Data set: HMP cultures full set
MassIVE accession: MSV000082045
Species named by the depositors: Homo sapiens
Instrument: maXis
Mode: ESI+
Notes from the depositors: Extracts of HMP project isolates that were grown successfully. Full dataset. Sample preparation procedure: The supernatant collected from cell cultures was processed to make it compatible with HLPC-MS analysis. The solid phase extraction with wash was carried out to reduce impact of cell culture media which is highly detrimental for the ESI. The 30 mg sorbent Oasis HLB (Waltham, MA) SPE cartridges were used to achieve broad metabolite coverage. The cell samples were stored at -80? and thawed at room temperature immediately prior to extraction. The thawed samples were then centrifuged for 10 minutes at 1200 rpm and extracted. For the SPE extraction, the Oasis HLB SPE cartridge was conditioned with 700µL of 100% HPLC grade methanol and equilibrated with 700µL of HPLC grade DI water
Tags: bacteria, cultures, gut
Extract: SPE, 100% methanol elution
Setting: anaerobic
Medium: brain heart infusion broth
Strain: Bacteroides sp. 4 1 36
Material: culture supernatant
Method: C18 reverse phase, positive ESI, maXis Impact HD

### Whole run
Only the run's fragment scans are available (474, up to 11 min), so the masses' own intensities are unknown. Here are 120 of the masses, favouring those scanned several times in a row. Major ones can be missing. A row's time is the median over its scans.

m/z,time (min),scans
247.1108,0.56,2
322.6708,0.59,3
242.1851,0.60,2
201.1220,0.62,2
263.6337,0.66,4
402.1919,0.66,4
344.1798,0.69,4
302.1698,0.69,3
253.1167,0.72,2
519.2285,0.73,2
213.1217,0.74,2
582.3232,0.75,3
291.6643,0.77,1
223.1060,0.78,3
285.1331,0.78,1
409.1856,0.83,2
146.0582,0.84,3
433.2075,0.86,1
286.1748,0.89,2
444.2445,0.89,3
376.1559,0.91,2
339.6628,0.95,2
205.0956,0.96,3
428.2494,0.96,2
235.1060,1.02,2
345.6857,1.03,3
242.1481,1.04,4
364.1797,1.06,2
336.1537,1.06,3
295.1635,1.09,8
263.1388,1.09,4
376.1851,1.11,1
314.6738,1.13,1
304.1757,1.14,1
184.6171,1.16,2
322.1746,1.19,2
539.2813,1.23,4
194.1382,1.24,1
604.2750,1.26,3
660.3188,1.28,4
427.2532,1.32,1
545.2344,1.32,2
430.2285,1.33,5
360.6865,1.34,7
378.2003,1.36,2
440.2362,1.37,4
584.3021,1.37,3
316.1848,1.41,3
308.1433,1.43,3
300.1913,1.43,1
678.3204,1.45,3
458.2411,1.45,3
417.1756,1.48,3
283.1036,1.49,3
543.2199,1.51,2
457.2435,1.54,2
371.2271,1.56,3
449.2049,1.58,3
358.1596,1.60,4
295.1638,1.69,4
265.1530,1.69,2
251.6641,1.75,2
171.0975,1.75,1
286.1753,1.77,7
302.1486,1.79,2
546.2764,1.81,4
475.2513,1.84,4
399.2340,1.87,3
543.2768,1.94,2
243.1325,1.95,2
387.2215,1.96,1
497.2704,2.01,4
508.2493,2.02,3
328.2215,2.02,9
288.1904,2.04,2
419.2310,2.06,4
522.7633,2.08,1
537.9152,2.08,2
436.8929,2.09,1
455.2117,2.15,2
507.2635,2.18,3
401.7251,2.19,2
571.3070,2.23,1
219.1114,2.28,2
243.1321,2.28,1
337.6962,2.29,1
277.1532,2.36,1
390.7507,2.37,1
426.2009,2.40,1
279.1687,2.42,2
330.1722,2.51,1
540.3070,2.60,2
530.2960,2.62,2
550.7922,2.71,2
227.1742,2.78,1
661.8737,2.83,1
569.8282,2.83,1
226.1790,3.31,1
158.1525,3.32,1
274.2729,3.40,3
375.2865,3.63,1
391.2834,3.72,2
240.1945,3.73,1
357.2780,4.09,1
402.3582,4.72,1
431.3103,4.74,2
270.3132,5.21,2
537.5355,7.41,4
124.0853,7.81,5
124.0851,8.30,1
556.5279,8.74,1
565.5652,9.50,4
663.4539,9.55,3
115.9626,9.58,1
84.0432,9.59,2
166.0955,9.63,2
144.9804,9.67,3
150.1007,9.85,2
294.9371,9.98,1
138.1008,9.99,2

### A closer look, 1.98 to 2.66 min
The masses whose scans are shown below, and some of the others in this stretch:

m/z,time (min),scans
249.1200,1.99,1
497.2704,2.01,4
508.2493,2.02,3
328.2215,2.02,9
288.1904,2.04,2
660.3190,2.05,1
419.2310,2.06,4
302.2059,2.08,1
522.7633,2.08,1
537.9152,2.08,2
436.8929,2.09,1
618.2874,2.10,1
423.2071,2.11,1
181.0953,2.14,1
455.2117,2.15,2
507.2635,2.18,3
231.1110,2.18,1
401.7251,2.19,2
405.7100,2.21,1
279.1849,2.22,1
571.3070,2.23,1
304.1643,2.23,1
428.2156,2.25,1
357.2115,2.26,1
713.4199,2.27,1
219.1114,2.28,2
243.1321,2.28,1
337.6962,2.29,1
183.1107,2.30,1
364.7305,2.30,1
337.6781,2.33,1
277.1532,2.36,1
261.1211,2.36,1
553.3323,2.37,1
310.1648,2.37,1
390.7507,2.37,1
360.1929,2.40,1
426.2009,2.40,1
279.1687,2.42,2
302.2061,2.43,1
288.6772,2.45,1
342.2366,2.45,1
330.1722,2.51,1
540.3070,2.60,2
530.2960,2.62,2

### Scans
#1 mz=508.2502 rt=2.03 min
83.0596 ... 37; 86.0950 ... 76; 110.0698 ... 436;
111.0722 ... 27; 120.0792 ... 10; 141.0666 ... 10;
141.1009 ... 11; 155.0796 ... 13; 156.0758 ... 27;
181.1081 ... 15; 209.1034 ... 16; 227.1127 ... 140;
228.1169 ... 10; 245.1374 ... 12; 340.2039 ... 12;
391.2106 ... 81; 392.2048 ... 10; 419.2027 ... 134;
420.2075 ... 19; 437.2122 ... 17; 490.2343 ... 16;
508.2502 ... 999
Likely formula C22H33N7O7 ([M+H]+, ion C22H34N7O7+). Estimated probability 0.93. Likely class: Polypeptides.
Possible structures for C22H33N7O7 [M+H]+ (probability): CCC(C)C(NC(=O)CNC(=O)C1CCC(=O)N1)C(=O)NC(Cc1cnc[nH]1)C(=O)NC(C)C(=O)O (in silico): 0.21; not listed: 0.79
Annotated peaks: 508.2502 C22H34N7O7+ precursor; 419.2027 C19H27N6O5+ loss of C3H7NO2; 156.0758 C6H10N3O2+; 110.0698 C5H8N3+; 86.0950 C5H12N+; 83.0596 C4H7N2+

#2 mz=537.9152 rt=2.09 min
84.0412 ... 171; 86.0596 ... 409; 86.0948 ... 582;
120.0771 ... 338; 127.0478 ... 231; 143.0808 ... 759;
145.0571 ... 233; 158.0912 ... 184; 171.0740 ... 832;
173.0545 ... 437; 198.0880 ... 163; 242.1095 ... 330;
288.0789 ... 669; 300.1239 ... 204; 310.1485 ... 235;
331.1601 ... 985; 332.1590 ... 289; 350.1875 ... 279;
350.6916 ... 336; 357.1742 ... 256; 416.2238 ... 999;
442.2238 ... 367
Fragments with one fitting formula: 173.0545 C6H9N2O4+, 86.0596 C4H8NO+.

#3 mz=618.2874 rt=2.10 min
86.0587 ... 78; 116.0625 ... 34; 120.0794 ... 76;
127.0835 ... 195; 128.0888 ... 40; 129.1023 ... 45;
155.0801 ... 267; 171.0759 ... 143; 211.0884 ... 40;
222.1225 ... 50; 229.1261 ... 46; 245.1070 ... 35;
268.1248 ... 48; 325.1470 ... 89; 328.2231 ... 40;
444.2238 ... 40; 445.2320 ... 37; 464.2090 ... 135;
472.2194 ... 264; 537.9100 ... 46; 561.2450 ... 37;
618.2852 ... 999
Likely formula C28H39N7O9 ([M+H]+, ion C28H40N7O9+). Estimated probability 0.90. Likely class: Polypeptides. This scan alone may not settle the call.
Possible structures for C28H39N7O9 [M+H]+ (probability): NCC(=O)N1CCCC1C(=O)N1CC(O)CC1C(=O)NCC(=O)NC(Cc1ccccc1)C(=O)NC(CCC(N)=O)C(=O)O (in silico): 0.12; not listed: 0.88
Annotated peaks: 618.2852 C28H40N7O9+ precursor; 561.2450 C26H35N5O9+•; 472.2194 C23H30N5O6+; 268.1248 C7H18N5O6+; 222.1225 C11H16N3O2+; 171.0759 C7H11N2O3+; 155.0801 C7H11N2O2+; 129.1023 C6H13N2O+; 120.0794 C8H10N+; 116.0625 C9H8+•

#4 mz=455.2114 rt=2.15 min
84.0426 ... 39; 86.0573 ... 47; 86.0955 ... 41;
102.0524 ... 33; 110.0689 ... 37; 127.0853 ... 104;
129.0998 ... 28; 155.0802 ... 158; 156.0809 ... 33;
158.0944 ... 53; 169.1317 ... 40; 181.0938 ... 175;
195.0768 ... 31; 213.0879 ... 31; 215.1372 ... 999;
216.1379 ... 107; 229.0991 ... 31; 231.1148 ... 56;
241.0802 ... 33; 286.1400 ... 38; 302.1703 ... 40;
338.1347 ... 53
Tentative composition C20H31N4O8+. Estimated probability 0.89.
Annotated peaks: 338.1347 C15H20N3O6+; 302.1703 C13H24N3O5+; 231.1148 C18H15+; 215.1372 C10H19N2O3+; 155.0802 C7H11N2O2+; 127.0853 C6H11N2O+; 86.0955 C5H12N+

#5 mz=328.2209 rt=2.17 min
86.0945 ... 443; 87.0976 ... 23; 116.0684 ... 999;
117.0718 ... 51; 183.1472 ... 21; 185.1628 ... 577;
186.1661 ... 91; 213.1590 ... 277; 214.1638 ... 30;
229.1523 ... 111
Ion formula C16H30N3O4+; adduct and structure open. This scan alone may not settle the call. Much of the strong signal is not assigned to this ion.

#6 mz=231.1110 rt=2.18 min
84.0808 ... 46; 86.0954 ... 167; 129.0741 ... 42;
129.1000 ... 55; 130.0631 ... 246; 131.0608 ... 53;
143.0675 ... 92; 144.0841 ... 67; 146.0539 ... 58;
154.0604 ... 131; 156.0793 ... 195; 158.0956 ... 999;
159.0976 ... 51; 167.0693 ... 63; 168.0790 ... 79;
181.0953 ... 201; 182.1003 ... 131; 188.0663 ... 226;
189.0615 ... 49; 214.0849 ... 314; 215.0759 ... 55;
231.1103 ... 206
Tentative composition C13H15N2O2+. Estimated probability 0.83.
Possible structures for C13H14N2O2 [M+H]+ (probability): Tetrahydroharman-3-carboxylic acid, CC1NC(C(=O)O)Cc2c1[nH]c1ccccc21: 0.19; not listed: 0.81
Annotated peaks: 231.1103 C13H15N2O2+ precursor; 214.0849 C13H12NO2+ loss of NH3; 181.0953 C9H13N2O2+ loss of C4H2; 168.0790 C12H10N+ loss of CH5NO2; 158.0956 C11H12N+ loss of C2H3NO2; 156.0793 C11H10N+ loss of C2H5NO2; 131.0608 C8H7N2+; 84.0808 C5H10N+

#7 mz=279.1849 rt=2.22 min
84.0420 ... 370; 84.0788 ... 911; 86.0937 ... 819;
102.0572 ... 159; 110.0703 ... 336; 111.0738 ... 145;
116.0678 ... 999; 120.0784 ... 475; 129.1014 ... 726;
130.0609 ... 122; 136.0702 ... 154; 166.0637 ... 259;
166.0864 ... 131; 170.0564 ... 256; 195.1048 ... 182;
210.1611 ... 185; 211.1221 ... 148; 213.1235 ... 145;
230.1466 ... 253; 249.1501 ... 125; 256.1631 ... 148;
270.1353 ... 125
Tentative composition C19H23N2+. Much of the strong signal is not assigned to this ion.

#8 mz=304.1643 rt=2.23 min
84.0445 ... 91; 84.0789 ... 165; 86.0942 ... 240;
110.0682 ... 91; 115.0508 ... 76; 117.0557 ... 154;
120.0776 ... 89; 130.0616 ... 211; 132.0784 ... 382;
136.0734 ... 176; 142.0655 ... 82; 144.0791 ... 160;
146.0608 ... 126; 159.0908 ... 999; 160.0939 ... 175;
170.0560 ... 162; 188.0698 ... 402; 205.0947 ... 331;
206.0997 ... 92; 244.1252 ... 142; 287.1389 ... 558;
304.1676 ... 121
[M+H]+ of C16H21N3O3; a weak lead is tryptophylvaline, CC(C)C(NC(=O)C(N)Cc1c[nH]c2ccccc12)C(=O)O or something close to it. Estimated probability 0.55. Likely class: Carboxylic acids and derivatives.
Annotated peaks: 304.1676 C16H22N3O3+ precursor; 287.1389 C16H19N2O3+ loss of NH3; 188.0698 C11H10NO2+; 170.0560 C6H8N3O3+; 159.0908 C10H11N2+; 146.0608 C9H8NO+; 142.0655 C10H8N+; 130.0616 C4H8N3O2+; 117.0557 C8H7N+•; 115.0508 C4H7N2O2+; 84.0445 C4H6NO+

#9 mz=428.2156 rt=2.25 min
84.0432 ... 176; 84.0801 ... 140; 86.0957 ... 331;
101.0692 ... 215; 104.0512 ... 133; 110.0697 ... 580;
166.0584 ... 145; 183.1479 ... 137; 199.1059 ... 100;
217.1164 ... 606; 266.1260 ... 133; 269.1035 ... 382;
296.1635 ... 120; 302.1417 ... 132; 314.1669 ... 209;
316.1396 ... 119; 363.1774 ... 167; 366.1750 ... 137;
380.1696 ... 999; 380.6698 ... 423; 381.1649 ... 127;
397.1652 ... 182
Fragments with one fitting formula: 86.0957 C5H12N+, 84.0801 C5H10N+. Often a marker: 86.0957 (leucine or isoleucine immonium); isomers are possible.

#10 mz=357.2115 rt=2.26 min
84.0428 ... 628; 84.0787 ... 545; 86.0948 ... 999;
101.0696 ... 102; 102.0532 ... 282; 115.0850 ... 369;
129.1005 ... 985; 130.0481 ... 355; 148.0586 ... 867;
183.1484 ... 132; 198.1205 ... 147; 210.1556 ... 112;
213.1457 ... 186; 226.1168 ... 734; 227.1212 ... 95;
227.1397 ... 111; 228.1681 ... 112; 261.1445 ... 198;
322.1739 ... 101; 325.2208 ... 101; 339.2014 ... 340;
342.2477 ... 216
Likely formula C16H28N4O5 ([M+H]+, ion C16H29N4O5+). Estimated probability 0.87.
Annotated peaks: 339.2014 C16H27N4O4+ loss of H2O; 322.1739 C16H24N3O4+ loss of H2O + NH3; 261.1445 C11H21N2O5+ loss of C5H8N2; 227.1397 C11H19N2O3+; 226.1168 C10H16N3O3+; 183.1484 C10H19N2O+; 115.0850 C5H11N2O+; 101.0696 C4H9N2O+

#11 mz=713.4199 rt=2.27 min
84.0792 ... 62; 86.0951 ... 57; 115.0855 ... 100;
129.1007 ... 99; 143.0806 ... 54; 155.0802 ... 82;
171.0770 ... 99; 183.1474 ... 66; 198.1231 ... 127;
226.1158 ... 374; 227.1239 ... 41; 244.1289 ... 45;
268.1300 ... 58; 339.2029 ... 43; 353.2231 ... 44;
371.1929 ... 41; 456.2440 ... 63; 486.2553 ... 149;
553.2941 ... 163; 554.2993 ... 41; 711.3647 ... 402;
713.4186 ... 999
Elutes with scan 10, and together they fit one molecule, C16H28N4O5, as [M+H]+ there and [2M+H]+ here. That would make the ion C32H57N8O10+.
Annotated peaks: 713.4186 C32H57N8O10+ precursor; 486.2553 C21H36N5O8+; 456.2440 C20H34N5O7+; 198.1231 C9H16N3O2+; 171.0770 C7H11N2O3+; 155.0802 C7H11N2O2+; 143.0806 C6H11N2O2+; 115.0855 C5H11N2O+; 86.0951 C5H12N+

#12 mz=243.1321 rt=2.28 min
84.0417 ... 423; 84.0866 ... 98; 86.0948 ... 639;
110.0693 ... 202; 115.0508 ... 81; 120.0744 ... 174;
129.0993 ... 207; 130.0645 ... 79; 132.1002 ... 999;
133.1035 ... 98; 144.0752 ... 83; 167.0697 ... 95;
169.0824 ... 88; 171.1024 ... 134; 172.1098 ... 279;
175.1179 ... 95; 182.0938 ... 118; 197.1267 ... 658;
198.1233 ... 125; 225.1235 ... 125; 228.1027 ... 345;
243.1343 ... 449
Ion formula C11H19N2O4+; adduct and structure open. This scan alone may not settle the call.

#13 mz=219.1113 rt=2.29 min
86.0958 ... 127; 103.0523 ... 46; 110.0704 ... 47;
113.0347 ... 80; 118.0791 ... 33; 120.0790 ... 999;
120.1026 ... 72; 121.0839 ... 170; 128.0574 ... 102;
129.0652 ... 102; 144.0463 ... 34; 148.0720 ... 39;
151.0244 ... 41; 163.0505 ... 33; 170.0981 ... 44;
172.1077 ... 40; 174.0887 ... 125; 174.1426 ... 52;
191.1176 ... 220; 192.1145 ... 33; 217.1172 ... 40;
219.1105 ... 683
Ion formula C12H15N2O2+; adduct and structure open. This scan alone may not settle the call. Much of the strong signal is not assigned to this ion.

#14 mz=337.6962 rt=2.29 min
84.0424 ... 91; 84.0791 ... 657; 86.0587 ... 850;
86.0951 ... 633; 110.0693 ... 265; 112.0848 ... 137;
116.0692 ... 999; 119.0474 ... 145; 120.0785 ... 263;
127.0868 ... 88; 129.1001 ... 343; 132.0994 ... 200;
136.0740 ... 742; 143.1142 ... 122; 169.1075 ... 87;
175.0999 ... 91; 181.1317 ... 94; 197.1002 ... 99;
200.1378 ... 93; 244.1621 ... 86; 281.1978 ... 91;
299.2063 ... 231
Fragments with one fitting formula: 127.0868 C6H11N2O+, 116.0692 C5H10NO2+, 86.0951 C5H12N+, 86.0587 C4H8NO+. Often a marker: 86.0951 (leucine or isoleucine immonium); isomers are possible.

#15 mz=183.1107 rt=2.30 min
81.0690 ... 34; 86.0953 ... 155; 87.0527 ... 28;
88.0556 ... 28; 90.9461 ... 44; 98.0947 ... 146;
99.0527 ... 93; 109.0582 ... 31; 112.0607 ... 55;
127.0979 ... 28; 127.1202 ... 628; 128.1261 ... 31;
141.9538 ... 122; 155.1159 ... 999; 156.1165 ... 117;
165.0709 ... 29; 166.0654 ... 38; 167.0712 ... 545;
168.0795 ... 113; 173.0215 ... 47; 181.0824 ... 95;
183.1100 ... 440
Neutral losses: CO to 155.1159. Fragments with one fitting formula: 86.0953 C5H12N+. Often a marker: 86.0953 (leucine or isoleucine immonium); isomers are possible.

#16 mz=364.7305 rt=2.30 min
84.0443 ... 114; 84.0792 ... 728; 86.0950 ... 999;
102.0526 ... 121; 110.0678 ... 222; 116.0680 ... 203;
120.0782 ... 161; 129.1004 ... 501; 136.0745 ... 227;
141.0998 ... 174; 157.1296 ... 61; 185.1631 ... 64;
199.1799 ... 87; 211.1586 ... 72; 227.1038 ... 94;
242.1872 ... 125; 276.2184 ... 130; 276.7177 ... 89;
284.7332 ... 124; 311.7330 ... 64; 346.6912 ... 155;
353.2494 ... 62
Fragments with one fitting formula: 86.0950 C5H12N+, 84.0443 C4H6NO+. Often a marker: 86.0950 (leucine or isoleucine immonium); isomers are possible.

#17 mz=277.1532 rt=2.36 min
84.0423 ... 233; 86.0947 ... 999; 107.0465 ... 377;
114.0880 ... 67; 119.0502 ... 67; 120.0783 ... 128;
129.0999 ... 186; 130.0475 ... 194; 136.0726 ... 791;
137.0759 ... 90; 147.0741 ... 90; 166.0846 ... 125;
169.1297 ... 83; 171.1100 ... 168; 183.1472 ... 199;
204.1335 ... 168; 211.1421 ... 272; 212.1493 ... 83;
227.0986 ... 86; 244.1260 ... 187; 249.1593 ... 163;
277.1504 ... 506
Not annotated.

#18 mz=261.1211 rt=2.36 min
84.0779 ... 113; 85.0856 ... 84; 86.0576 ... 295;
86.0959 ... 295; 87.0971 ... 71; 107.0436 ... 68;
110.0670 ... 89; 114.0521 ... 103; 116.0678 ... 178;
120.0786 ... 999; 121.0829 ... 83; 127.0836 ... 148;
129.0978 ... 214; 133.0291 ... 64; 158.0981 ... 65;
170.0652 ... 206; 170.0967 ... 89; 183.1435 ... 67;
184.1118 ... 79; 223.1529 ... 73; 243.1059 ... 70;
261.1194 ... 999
Fragments with one fitting formula: 86.0959 C5H12N+. Often a marker: 86.0959 (leucine or isoleucine immonium); isomers are possible. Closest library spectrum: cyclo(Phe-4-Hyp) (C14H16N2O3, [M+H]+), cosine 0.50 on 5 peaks; too weak to name it.

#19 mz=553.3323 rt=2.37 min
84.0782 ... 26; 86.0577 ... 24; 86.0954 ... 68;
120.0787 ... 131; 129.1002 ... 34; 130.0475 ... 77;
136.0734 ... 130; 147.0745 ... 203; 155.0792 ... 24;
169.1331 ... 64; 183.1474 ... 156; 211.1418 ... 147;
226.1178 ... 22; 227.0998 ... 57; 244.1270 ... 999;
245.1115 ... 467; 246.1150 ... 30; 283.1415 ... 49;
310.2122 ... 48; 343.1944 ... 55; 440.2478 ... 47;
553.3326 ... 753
[M+H]+ of C26H44N6O7; a weak lead is CC(C)CC(N)C(=O)N1CCCC1C(=O)NC(C(=O)N1CCCC1C(=O)NC(CCC(N)=O)C(=O)O)C(C)C or something close to it. Estimated probability 0.58.
Annotated peaks: 553.3326 C26H45N6O7+ precursor; 440.2478 C20H34N5O6+; 310.2122 C16H28N3O3+; 245.1115 C10H17N2O5+; 211.1418 C9H17N5O+•; 169.1331 C9H17N2O+; 86.0954 C5H12N+

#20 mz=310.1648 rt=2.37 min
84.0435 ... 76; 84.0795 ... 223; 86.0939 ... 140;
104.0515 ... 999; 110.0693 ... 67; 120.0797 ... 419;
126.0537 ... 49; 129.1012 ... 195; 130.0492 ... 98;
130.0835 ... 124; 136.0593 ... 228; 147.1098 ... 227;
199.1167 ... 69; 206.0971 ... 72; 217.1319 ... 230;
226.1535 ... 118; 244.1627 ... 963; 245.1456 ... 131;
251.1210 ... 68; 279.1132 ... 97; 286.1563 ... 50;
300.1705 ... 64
Fragments with one fitting formula: 130.0492 C5H8NO3+, 84.0795 C5H10N+. Often a marker: 84.0795 (lysine or pipecolate immonium); isomers are possible.

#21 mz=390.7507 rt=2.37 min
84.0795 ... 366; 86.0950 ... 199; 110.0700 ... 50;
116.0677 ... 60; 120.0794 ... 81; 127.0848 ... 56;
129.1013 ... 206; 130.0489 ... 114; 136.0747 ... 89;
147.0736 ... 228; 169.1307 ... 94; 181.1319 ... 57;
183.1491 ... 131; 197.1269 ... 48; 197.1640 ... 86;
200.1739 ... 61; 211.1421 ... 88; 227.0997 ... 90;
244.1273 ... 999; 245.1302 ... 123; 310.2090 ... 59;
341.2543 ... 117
Fragments with one fitting formula: 86.0950 C5H12N+, 84.0795 C5H10N+. Often a marker: 86.0950 (leucine or isoleucine immonium), 84.0795 (lysine or pipecolate immonium); isomers are possible.

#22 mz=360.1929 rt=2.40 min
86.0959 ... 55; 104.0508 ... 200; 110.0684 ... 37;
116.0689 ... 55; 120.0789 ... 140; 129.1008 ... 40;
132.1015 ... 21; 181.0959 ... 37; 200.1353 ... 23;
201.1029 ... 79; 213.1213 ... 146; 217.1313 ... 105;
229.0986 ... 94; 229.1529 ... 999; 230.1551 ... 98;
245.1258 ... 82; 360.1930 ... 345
Likely formula C16H29N3O4S ([M+H]+, ion C16H30N3O4S+). Estimated probability 0.92.
Possible structures for C16H29N3O4S [M+H]+ (probability): Met-Pro-Ile, CCC(C)C(NC(=O)C1CCCN1C(=O)C(N)CCSC)C(=O)O: 0.26; Met-Pro-Leu, CSCCC(N)C(=O)N1CCCC1C(=O)NC(CC(C)C)C(=O)O: 0.21; not listed: 0.53
Annotated peaks: 360.1930 C16H30N3O4S+ precursor; 245.1258 C14H17N2O2+; 229.1529 C11H21N2O3+; 229.0986 C10H17N2O2S+; 217.1313 C13H17N2O+; 213.1213 C10H17N2O3+; 129.1008 C6H13N2O+; 86.0959 C5H12N+

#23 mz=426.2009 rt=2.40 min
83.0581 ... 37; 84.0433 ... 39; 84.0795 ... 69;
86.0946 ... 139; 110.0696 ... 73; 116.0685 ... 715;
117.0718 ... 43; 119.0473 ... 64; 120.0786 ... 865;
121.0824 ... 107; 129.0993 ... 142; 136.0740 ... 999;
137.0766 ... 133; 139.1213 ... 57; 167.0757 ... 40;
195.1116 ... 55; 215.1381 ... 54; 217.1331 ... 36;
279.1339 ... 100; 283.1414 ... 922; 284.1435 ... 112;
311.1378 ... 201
Ion formula C23H28N3O5+; adduct and structure open. This scan alone may not settle the call.

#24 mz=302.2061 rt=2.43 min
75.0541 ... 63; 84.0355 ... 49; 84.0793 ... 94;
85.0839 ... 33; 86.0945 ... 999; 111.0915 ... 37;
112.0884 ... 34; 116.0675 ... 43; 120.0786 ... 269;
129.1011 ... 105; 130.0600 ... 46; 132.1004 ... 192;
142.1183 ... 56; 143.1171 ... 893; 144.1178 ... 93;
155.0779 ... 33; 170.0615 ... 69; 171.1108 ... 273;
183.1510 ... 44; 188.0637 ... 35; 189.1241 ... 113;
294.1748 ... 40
Likely formula C14H27N3O4 ([M+H]+, ion C14H28N3O4+). Estimated probability 0.95.
Annotated peaks: 189.1241 C8H17N2O3+; 143.1171 C7H15N2O+; 132.1004 C6H14NO2+; 130.0600 C4H8N3O2+; 129.1011 C6H13N2O+; 84.0793 C5H10N+; 75.0541 C2H7N2O+

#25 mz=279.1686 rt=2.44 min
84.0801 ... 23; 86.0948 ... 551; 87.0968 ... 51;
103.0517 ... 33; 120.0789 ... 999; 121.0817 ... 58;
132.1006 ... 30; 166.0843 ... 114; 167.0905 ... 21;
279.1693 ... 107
[M+H]+ of C15H22N2O3; a weak lead is Phenylalanylisoleucine, CCC(C)C(NC(=O)C(N)Cc1ccccc1)C(=O)O or something close to it. Estimated probability 0.52. Likely class: Carboxylic acids and derivatives. This scan alone may not settle the call.

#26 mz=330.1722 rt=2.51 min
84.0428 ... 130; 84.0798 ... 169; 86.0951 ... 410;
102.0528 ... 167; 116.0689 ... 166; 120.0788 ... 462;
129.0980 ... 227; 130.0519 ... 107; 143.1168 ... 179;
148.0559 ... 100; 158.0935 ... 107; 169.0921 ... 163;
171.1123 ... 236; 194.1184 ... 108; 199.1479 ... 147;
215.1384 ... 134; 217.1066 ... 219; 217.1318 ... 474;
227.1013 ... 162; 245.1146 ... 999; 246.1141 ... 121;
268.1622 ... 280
Fragments with one fitting formula: 86.0951 C5H12N+, 84.0798 C5H10N+. Often a marker: 86.0951 (leucine or isoleucine immonium), 84.0798 (lysine or pipecolate immonium); isomers are possible.

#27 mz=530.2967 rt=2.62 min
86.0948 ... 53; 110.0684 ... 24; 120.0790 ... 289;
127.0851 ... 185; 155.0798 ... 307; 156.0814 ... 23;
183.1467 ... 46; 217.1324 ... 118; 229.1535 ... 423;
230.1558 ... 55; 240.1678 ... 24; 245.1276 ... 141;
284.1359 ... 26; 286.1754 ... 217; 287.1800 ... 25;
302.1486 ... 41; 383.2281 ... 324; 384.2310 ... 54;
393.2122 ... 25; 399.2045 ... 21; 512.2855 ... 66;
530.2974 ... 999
Likely formula C27H39N5O6 ([M+H]+, ion C27H40N5O6+). Estimated probability 0.98. Likely class: Polypeptides.
Annotated peaks: 530.2974 C27H40N5O6+ precursor; 512.2855 C27H38N5O5+ loss of H2O; 393.2122 C19H29N4O5+; 383.2281 C18H31N4O5+; 302.1486 C16H20N3O3+; 286.1754 C13H24N3O4+; 245.1276 C14H17N2O2+; 240.1678 C7H22N5O4+; 229.1535 C11H21N2O3+; 217.1324 C13H17N2O+

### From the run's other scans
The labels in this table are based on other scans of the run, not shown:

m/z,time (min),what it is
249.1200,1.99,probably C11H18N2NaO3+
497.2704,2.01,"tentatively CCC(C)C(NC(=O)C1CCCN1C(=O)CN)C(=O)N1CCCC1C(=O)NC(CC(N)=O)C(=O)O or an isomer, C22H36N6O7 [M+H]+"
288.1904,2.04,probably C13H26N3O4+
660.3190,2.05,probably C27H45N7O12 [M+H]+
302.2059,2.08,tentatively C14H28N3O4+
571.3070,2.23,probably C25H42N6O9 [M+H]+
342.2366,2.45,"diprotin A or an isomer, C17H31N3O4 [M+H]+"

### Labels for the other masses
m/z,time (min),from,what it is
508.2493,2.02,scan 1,probably C22H33N7O7 [M+H]+
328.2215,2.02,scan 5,probably C16H30N3O4+ (the spectrum may be mixed)
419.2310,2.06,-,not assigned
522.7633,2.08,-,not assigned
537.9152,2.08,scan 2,not assigned
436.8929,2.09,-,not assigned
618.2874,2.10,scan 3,probably C28H39N7O9 [M+H]+
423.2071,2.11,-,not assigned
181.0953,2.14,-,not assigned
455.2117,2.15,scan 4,tentatively C20H31N4O8+
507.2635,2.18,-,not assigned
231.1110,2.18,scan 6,tentatively C13H15N2O2+
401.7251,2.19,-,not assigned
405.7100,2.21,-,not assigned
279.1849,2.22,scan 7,tentatively C19H23N2+ (the spectrum may be mixed)
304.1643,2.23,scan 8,"tentatively tryptophylvaline or an isomer, C16H21N3O3 [M+H]+"
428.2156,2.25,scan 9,not assigned
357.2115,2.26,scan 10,probably C16H28N4O5 [M+H]+
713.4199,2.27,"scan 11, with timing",probably [2M+H]+ of the molecule that gives 357.2115 (C16H28N4O5)
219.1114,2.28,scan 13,probably C12H15N2O2+ (the spectrum may be mixed)
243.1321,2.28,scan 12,probably C11H19N2O4+
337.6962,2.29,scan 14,not assigned
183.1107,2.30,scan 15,not assigned
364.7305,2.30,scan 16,not assigned
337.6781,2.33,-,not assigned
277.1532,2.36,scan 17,not assigned
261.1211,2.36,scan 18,not assigned
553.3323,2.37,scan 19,"tentatively CC(C)CC(N)C(=O)N1CCCC1C(=O)NC(C(=O)N1CCCC1C(=O)NC(CCC(N)=O)C(=O)O)C(C)C or an isomer, C26H44N6O7 [M+H]+"
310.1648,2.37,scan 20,not assigned
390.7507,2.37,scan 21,not assigned
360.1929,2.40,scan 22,probably C16H29N3O4S [M+H]+
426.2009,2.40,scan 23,probably C23H28N3O5+
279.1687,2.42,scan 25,"tentatively Phenylalanylisoleucine or an isomer, C15H22N2O3 [M+H]+"
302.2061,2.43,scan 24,probably C14H27N3O4 [M+H]+
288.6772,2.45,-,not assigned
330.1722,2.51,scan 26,not assigned
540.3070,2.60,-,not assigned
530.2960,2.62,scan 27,probably C27H39N5O6 [M+H]+

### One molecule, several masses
- At 2.26 min, 2 masses probably come from one molecule, C16H28N4O5: 357.2115 [M+H]+ and 713.4199 [2M+H]+.